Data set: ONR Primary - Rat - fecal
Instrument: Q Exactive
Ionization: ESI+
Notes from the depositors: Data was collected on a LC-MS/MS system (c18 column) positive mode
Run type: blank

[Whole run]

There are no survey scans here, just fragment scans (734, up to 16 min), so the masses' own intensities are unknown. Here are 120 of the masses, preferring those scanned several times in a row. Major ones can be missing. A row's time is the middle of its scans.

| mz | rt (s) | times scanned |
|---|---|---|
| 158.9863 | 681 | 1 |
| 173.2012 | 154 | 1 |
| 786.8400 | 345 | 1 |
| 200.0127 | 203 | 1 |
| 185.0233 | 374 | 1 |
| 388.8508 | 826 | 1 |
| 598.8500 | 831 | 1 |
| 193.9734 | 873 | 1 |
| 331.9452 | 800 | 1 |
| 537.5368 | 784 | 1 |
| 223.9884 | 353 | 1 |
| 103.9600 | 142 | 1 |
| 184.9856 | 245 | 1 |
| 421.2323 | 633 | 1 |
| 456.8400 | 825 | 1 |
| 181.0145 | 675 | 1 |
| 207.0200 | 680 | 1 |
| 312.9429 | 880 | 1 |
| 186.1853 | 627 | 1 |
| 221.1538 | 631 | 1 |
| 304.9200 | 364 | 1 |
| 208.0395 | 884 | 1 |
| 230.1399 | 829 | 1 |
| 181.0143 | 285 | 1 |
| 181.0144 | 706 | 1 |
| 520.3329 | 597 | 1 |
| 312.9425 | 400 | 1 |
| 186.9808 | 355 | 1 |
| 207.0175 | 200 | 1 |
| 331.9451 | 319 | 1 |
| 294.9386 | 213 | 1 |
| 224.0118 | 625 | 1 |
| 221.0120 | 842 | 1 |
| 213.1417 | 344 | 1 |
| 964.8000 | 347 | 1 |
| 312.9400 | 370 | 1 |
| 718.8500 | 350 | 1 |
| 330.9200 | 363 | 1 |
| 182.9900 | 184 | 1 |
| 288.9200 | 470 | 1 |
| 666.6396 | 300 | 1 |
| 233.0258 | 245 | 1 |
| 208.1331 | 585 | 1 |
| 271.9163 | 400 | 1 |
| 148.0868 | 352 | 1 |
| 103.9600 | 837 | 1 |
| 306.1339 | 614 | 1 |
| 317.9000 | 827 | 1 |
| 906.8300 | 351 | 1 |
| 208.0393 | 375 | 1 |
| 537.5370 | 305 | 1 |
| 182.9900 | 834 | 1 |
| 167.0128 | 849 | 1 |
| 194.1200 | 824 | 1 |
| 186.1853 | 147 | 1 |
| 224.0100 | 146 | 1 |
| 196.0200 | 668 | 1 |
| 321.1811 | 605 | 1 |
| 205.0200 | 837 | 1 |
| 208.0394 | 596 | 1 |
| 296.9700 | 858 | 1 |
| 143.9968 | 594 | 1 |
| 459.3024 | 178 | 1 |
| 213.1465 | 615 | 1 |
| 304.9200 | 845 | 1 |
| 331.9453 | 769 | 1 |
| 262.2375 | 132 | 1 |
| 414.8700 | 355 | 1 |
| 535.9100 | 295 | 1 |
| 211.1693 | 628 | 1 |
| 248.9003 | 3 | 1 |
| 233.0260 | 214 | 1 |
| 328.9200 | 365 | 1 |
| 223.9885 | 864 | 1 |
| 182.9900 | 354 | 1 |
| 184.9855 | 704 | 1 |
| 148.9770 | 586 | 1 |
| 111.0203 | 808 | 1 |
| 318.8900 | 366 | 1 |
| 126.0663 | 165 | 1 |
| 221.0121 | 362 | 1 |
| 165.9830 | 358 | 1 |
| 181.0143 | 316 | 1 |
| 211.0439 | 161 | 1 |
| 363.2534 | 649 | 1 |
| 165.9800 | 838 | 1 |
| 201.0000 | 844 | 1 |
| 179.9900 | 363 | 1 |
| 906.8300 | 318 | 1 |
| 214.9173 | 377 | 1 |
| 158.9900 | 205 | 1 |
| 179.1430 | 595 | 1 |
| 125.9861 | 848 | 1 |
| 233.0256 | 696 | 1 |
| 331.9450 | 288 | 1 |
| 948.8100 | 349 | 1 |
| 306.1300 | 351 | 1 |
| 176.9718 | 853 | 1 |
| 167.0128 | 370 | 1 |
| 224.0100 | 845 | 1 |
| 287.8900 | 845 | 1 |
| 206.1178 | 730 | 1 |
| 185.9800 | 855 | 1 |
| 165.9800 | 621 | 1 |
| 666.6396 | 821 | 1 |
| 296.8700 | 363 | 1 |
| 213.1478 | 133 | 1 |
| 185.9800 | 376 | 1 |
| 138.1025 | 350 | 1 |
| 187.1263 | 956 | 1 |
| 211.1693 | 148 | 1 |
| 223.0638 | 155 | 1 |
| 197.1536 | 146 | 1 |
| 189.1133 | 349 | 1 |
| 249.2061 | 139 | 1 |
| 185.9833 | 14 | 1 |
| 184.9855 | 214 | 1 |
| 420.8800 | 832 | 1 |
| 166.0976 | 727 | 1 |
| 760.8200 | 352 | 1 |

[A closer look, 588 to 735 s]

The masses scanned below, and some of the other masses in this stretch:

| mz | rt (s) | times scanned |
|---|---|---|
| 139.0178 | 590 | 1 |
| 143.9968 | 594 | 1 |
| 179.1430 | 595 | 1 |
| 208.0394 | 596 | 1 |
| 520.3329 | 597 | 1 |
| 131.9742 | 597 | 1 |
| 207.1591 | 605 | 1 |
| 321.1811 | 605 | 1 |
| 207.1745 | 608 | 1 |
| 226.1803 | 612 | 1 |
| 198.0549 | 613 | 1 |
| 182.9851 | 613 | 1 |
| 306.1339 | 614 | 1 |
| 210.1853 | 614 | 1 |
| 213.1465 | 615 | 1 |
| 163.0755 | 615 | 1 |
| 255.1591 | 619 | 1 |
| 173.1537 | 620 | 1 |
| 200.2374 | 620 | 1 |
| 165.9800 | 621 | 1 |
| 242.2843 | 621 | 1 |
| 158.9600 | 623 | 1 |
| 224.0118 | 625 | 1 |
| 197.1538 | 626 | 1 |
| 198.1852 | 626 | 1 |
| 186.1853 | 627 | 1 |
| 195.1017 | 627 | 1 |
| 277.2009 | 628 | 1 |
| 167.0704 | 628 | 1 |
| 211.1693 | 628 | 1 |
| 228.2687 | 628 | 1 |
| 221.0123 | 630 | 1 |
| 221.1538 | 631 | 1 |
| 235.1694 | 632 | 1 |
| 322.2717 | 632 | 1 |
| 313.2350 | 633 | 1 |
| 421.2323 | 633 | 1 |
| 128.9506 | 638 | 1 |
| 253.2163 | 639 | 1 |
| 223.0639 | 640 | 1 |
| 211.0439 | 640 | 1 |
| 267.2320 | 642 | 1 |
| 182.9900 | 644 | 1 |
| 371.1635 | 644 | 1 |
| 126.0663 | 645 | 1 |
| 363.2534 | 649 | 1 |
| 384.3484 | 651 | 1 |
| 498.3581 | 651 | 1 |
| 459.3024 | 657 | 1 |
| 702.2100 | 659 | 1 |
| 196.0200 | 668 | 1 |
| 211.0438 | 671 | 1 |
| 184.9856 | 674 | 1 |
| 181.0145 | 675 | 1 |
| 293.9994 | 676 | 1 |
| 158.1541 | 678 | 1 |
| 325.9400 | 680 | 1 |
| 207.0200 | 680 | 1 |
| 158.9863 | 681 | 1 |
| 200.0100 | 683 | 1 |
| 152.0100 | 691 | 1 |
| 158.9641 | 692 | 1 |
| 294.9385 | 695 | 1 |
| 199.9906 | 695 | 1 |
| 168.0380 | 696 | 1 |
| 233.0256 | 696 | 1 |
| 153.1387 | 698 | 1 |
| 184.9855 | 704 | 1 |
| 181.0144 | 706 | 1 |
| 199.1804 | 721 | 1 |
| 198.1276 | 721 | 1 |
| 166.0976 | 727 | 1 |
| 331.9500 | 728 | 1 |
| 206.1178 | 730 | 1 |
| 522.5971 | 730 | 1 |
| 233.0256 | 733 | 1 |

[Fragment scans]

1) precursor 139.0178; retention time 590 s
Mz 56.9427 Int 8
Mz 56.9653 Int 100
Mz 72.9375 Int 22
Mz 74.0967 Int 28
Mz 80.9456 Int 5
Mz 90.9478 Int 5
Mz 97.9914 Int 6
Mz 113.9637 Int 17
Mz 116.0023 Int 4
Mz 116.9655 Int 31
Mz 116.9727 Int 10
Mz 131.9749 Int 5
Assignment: Likely inorganic or metal-containing ion.

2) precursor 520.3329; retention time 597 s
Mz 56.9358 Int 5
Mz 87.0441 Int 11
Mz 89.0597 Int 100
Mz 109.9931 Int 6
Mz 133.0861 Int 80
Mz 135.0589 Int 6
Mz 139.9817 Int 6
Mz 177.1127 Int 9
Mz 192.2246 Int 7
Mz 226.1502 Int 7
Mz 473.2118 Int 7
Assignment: Tentatively undecaethylene glycol, OCCOCCOCCOCCOCCOCCOCCOCCOCCOCCOCCO (C22H46O12, [M+NH4]+). Likely class: Organooxygen compounds.
Possible structures for C22H46O12 [M+NH4]+ (probability): undecaethylene glycol, OCCOCCOCCOCCOCCOCCOCCOCCOCCOCCOCCO: 52%; other: 48%

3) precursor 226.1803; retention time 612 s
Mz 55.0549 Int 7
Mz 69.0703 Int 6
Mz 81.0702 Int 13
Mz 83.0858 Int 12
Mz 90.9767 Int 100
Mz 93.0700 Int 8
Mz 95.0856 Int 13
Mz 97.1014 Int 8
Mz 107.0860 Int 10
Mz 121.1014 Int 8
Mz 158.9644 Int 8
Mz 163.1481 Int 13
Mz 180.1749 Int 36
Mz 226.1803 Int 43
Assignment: Losses from the precursor: CH2O2 to 180.1749. Best ion formula, uncertain: C13H24NO2+.

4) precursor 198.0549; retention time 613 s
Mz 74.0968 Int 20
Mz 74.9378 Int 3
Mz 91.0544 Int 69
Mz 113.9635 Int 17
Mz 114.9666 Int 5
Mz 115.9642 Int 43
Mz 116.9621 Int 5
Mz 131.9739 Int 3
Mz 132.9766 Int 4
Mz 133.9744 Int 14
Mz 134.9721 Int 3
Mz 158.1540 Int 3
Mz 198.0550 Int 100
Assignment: Formula: undetermined. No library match.

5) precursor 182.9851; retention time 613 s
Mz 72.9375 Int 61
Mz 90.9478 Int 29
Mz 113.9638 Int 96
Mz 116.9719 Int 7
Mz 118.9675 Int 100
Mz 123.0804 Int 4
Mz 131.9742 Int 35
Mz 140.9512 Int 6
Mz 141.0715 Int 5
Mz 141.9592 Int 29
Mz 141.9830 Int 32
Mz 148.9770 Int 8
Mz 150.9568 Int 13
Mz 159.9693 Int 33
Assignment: Likely inorganic or metal-containing ion.

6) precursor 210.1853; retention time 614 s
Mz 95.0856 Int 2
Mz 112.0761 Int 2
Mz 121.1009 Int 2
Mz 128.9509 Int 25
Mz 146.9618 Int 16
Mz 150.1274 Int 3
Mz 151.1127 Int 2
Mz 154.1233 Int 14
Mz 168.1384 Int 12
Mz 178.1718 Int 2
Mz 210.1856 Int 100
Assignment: Losses from the precursor: C3H6 to 168.1384, C4H8 to 154.1233. Best ion formula, uncertain: C13H24NO+. This scan alone may not settle the call.

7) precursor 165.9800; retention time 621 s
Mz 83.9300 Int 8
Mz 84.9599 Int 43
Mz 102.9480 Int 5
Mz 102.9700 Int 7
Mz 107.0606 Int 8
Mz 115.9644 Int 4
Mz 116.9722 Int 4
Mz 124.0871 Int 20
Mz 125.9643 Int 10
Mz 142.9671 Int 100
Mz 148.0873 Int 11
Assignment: Likely inorganic or metal-containing ion. This scan alone may not settle the call.

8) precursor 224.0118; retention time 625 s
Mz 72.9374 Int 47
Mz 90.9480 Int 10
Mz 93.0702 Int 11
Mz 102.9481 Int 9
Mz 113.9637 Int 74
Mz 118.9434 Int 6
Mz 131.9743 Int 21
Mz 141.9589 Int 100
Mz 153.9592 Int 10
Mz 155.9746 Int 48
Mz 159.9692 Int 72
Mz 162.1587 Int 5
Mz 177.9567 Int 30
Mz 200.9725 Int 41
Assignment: Likely inorganic or metal-containing ion.

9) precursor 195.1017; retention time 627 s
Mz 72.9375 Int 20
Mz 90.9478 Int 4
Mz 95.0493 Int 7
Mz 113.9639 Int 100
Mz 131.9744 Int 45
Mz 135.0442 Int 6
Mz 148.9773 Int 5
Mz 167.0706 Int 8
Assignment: Best ion formula, uncertain: C11H15O3+. Much of the strong signal is not assigned to this ion.

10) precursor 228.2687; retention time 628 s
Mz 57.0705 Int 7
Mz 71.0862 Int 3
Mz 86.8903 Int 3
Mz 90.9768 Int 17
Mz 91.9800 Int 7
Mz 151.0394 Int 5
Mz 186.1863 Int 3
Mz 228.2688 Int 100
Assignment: Best ion formula, uncertain: C15H34N+.

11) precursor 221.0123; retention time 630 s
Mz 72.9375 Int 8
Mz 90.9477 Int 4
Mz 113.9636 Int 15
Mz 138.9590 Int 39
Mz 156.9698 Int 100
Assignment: Likely inorganic or metal-containing ion.

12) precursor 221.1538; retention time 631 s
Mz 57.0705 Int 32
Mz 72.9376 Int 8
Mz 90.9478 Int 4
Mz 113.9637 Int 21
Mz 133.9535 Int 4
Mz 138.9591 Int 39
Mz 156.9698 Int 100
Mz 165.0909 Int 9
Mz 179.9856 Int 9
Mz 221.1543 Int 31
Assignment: Best ion formula, uncertain: C14H21O2+. This spectrum alone may not be enough to confirm it. Much of the strong signal is not assigned to this ion.

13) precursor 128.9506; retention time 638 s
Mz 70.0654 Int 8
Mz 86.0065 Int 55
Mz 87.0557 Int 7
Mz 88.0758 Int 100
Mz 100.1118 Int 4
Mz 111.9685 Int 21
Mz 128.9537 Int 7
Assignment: Formula: undetermined. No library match.

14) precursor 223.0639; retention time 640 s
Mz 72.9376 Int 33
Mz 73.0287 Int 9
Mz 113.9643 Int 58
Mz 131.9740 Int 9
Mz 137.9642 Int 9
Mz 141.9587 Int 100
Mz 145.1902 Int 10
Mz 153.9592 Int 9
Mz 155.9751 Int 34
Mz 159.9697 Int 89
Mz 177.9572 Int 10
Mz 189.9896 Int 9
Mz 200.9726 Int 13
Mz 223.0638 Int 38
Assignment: Likely inorganic or metal-containing ion.

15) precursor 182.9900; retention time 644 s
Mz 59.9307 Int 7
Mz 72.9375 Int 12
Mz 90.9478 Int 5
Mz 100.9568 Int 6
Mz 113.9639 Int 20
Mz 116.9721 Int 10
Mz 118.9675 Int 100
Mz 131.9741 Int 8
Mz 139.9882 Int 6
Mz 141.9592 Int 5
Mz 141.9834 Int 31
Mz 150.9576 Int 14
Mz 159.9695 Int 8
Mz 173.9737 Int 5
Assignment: Likely inorganic or metal-containing ion.

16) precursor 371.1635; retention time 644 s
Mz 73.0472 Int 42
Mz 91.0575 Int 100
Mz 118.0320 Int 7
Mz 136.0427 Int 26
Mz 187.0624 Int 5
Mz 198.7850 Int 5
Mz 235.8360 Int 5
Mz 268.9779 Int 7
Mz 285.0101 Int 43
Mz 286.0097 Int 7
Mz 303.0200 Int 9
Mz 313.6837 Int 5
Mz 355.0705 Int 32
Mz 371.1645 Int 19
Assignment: Likely siloxane background ion.

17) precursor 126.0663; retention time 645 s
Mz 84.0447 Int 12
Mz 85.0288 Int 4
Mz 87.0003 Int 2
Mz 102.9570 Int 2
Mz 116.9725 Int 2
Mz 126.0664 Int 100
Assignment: Ion C5H8N3O+, likely [M+H]+ of C5H7N3O; structure open.
Possible structures for C5H7N3O [M+H]+ (probability): 2-amino-4-hydroxy-6-methylpyrimidine, Cc1cc(O)nc(N)n1: 43%; other: 57%

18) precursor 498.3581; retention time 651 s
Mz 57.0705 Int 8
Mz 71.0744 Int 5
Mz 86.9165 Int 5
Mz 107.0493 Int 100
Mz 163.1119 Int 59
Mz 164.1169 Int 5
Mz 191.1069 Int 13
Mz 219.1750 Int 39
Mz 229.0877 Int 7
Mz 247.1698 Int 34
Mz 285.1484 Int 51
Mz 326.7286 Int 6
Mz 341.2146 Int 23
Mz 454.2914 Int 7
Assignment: Ion C31H48NO4+, likely [M+NH4]+ of C31H44O4; structure open.

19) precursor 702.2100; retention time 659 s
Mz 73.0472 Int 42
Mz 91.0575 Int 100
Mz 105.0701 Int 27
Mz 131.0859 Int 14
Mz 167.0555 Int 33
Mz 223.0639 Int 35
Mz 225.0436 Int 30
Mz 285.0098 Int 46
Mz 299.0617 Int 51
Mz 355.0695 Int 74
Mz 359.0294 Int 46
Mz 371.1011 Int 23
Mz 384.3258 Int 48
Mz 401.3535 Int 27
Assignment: Likely siloxane background ion.

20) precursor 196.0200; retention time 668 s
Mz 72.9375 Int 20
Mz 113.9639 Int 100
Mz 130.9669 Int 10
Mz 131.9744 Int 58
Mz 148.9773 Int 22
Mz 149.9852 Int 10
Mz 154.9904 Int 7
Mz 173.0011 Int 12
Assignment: Likely inorganic or metal-containing ion.

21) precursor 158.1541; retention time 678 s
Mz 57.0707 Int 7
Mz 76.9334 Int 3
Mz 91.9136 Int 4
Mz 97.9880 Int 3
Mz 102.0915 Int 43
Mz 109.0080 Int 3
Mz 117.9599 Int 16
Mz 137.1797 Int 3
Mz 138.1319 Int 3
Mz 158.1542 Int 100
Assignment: Losses from the precursor: C4H8 to 102.0915. Ion C9H20NO+, likely [M+H]+ of C9H19NO; structure open. This scan alone may not settle the call.
Possible structures for C9H19NO [M+H]+ (probability): N,N-dibutylformamide, CCCCN(C=O)CCCC: 25%; N-tert-butyl-2,2-dimethylpropanamide, CC(C)(C)NC(=O)C(C)(C)C: 4%; other: 71%

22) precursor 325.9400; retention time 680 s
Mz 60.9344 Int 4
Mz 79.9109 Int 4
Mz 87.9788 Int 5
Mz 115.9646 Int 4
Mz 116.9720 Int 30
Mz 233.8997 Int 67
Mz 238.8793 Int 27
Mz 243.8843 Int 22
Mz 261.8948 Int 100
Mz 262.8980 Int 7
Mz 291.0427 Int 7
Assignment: Likely inorganic or metal-containing ion.

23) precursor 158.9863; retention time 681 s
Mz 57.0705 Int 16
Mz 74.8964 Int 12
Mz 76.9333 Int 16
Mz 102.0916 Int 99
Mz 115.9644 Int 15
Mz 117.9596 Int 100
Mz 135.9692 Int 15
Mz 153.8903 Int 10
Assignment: Likely inorganic or metal-containing ion.

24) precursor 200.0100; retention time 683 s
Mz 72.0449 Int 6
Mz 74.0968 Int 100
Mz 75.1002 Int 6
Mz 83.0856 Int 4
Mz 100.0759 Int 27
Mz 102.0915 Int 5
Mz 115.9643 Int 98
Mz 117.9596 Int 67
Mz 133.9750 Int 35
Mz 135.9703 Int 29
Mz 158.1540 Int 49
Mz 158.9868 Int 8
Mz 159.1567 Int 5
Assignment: Likely inorganic or metal-containing ion.

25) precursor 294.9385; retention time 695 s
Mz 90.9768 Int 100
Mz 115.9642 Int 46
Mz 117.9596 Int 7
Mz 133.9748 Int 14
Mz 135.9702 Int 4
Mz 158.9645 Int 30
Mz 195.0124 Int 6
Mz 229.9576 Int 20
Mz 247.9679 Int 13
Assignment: Likely salt cluster ion.

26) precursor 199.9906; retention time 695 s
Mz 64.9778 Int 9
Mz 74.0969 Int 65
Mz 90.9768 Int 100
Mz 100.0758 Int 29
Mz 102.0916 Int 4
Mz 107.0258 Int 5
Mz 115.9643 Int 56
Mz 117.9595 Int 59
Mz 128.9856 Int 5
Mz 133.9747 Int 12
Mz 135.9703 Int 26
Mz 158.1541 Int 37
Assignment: Likely inorganic or metal-containing ion.

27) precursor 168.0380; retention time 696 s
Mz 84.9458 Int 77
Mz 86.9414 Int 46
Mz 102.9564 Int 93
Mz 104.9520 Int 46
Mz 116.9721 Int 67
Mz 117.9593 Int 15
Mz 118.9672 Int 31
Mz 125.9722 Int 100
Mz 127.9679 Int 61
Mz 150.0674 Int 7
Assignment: Likely inorganic or metal-containing ion.

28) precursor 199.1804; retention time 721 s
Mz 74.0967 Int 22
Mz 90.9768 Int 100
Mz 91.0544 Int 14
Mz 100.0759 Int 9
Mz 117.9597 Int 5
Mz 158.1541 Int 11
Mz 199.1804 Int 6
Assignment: Best ion formula, uncertain: C11H23N2O+. Much of the strong signal is not assigned to this ion.

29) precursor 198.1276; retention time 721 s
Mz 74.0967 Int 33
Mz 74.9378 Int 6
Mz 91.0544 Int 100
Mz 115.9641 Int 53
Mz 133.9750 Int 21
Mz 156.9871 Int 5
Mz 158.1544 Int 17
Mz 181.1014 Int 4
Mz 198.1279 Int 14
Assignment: Composition C14H16N+; not identified further.

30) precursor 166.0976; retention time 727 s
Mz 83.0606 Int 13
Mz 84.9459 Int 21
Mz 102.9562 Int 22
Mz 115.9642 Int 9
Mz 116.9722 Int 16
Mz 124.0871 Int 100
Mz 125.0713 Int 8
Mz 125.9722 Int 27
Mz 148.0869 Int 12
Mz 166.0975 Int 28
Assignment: Losses from the precursor: H2O to 148.0869, C2H2O to 124.0871. Ion C8H12N3O+, likely [M+H]+ of C8H11N3O; structure open.
Possible structures for C8H11N3O [M+H]+ (probability): N-(4,6-dimethylpyrimidin-2-yl)acetamide, CC(=O)Nc1nc(C)cc(C)n1: 8%; N-(2,6-dimethylpyrimidin-4-yl)acetamide, CC(=O)Nc1cc(C)nc(C)n1 (in silico): 4%; 1-(4,6-dimethyl-1,3,5-triazin-2-yl)propan-2-one, CC(=O)Cc1nc(C)nc(C)n1: 4%; other: 84%

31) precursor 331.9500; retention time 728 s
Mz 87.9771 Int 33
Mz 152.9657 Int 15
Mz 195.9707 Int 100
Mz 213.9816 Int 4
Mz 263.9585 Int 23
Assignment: Likely inorganic or metal-containing ion.

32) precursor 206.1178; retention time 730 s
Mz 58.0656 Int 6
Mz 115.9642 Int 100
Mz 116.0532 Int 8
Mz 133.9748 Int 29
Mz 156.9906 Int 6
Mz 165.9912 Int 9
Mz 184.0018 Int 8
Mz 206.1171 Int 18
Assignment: Best ion formula, uncertain: C12H16NO2+. This spectrum alone may not be enough to confirm it. Much of the strong signal is not assigned to this ion.

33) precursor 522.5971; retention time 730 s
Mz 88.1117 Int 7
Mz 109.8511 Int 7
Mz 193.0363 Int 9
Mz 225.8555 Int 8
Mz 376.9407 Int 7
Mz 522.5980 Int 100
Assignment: Best ion formula, uncertain: C36H76N+.

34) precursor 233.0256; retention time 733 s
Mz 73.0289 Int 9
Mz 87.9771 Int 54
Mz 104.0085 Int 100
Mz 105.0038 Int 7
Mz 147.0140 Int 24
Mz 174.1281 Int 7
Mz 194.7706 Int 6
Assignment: Formula: undetermined. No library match.

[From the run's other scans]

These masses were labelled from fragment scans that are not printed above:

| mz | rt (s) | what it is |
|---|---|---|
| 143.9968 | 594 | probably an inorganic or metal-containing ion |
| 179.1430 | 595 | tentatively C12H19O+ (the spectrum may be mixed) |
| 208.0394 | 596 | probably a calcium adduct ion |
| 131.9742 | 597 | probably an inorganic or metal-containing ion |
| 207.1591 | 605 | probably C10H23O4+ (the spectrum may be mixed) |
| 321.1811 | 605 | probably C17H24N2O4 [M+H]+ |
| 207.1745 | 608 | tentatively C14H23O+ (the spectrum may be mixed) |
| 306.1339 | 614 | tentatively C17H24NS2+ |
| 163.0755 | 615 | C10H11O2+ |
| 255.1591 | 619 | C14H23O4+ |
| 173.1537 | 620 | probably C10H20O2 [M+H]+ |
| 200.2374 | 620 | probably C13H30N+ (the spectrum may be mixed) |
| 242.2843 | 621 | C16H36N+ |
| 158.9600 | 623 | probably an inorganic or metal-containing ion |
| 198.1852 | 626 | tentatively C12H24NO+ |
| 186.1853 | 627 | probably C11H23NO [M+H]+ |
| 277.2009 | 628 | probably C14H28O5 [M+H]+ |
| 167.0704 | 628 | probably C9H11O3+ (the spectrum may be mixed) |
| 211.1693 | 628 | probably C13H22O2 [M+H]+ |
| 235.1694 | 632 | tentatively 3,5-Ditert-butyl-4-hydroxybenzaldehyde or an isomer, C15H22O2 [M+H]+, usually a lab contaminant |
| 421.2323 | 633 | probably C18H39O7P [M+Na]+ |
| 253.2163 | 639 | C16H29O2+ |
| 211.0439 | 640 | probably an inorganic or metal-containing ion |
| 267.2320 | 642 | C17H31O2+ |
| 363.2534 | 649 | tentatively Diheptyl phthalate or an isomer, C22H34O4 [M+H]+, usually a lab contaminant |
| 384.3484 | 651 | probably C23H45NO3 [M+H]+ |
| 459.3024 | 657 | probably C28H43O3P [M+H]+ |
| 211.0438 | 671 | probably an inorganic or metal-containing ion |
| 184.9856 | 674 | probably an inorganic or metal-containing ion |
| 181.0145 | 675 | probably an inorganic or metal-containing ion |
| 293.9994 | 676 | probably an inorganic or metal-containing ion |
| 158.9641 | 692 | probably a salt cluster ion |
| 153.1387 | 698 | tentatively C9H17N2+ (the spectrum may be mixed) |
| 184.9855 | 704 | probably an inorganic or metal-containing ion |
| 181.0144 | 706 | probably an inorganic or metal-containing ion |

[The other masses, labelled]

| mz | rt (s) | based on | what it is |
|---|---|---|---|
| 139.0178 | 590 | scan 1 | probably an inorganic or metal-containing ion |
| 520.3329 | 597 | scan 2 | tentatively undecaethylene glycol, C22H46O12 [M+NH4]+, usually a lab contaminant |
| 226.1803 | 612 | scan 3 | tentatively C13H24NO2+ |
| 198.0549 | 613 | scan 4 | no label |
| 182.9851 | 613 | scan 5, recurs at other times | probably an inorganic or metal-containing ion (perhaps background, or a peak's tail) |
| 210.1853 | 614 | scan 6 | tentatively C13H24NO+ |
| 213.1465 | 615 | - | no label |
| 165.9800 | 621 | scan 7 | probably an inorganic or metal-containing ion |
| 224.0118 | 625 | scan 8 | probably an inorganic or metal-containing ion |
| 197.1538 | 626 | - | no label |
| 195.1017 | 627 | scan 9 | tentatively C11H15O3+ (the spectrum may be mixed) |
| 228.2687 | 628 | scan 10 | tentatively C15H34N+ |
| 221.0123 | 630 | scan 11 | probably an inorganic or metal-containing ion |
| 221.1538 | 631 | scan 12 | tentatively C14H21O2+ (the spectrum may be mixed) |
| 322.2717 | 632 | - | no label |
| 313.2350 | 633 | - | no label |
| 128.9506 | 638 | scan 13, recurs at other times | no label (perhaps background, or a peak's tail) |
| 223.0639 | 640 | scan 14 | probably an inorganic or metal-containing ion |
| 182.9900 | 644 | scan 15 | probably an inorganic or metal-containing ion |
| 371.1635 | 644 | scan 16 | probably a siloxane background ion |
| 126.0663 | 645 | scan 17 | probably C5H7N3O [M+H]+ |
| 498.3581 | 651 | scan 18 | probably C31H44O4 [M+NH4]+ |
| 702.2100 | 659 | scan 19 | probably a siloxane background ion |
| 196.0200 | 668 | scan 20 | probably an inorganic or metal-containing ion |
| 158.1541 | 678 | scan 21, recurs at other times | probably C9H19NO [M+H]+ (perhaps background, or a peak's tail) |
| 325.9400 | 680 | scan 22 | probably an inorganic or metal-containing ion |
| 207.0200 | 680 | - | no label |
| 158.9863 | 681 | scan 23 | probably an inorganic or metal-containing ion |
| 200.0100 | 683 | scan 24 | probably an inorganic or metal-containing ion |
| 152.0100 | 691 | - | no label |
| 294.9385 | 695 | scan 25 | probably a salt cluster ion |
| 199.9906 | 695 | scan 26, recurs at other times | probably an inorganic or metal-containing ion (perhaps background, or a peak's tail) |
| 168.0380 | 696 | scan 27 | probably an inorganic or metal-containing ion |
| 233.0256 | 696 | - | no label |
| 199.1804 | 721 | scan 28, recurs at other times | tentatively C11H23N2O+ (the spectrum may be mixed) (perhaps background, or a peak's tail) |
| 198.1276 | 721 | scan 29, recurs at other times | probably C14H16N+ (perhaps background, or a peak's tail) |
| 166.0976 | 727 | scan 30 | probably C8H11N3O [M+H]+ |
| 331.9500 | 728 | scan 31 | probably an inorganic or metal-containing ion |
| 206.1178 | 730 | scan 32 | tentatively C12H16NO2+ (the spectrum may be mixed) |
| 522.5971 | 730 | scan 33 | tentatively C36H76N+ |
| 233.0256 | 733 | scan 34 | no label |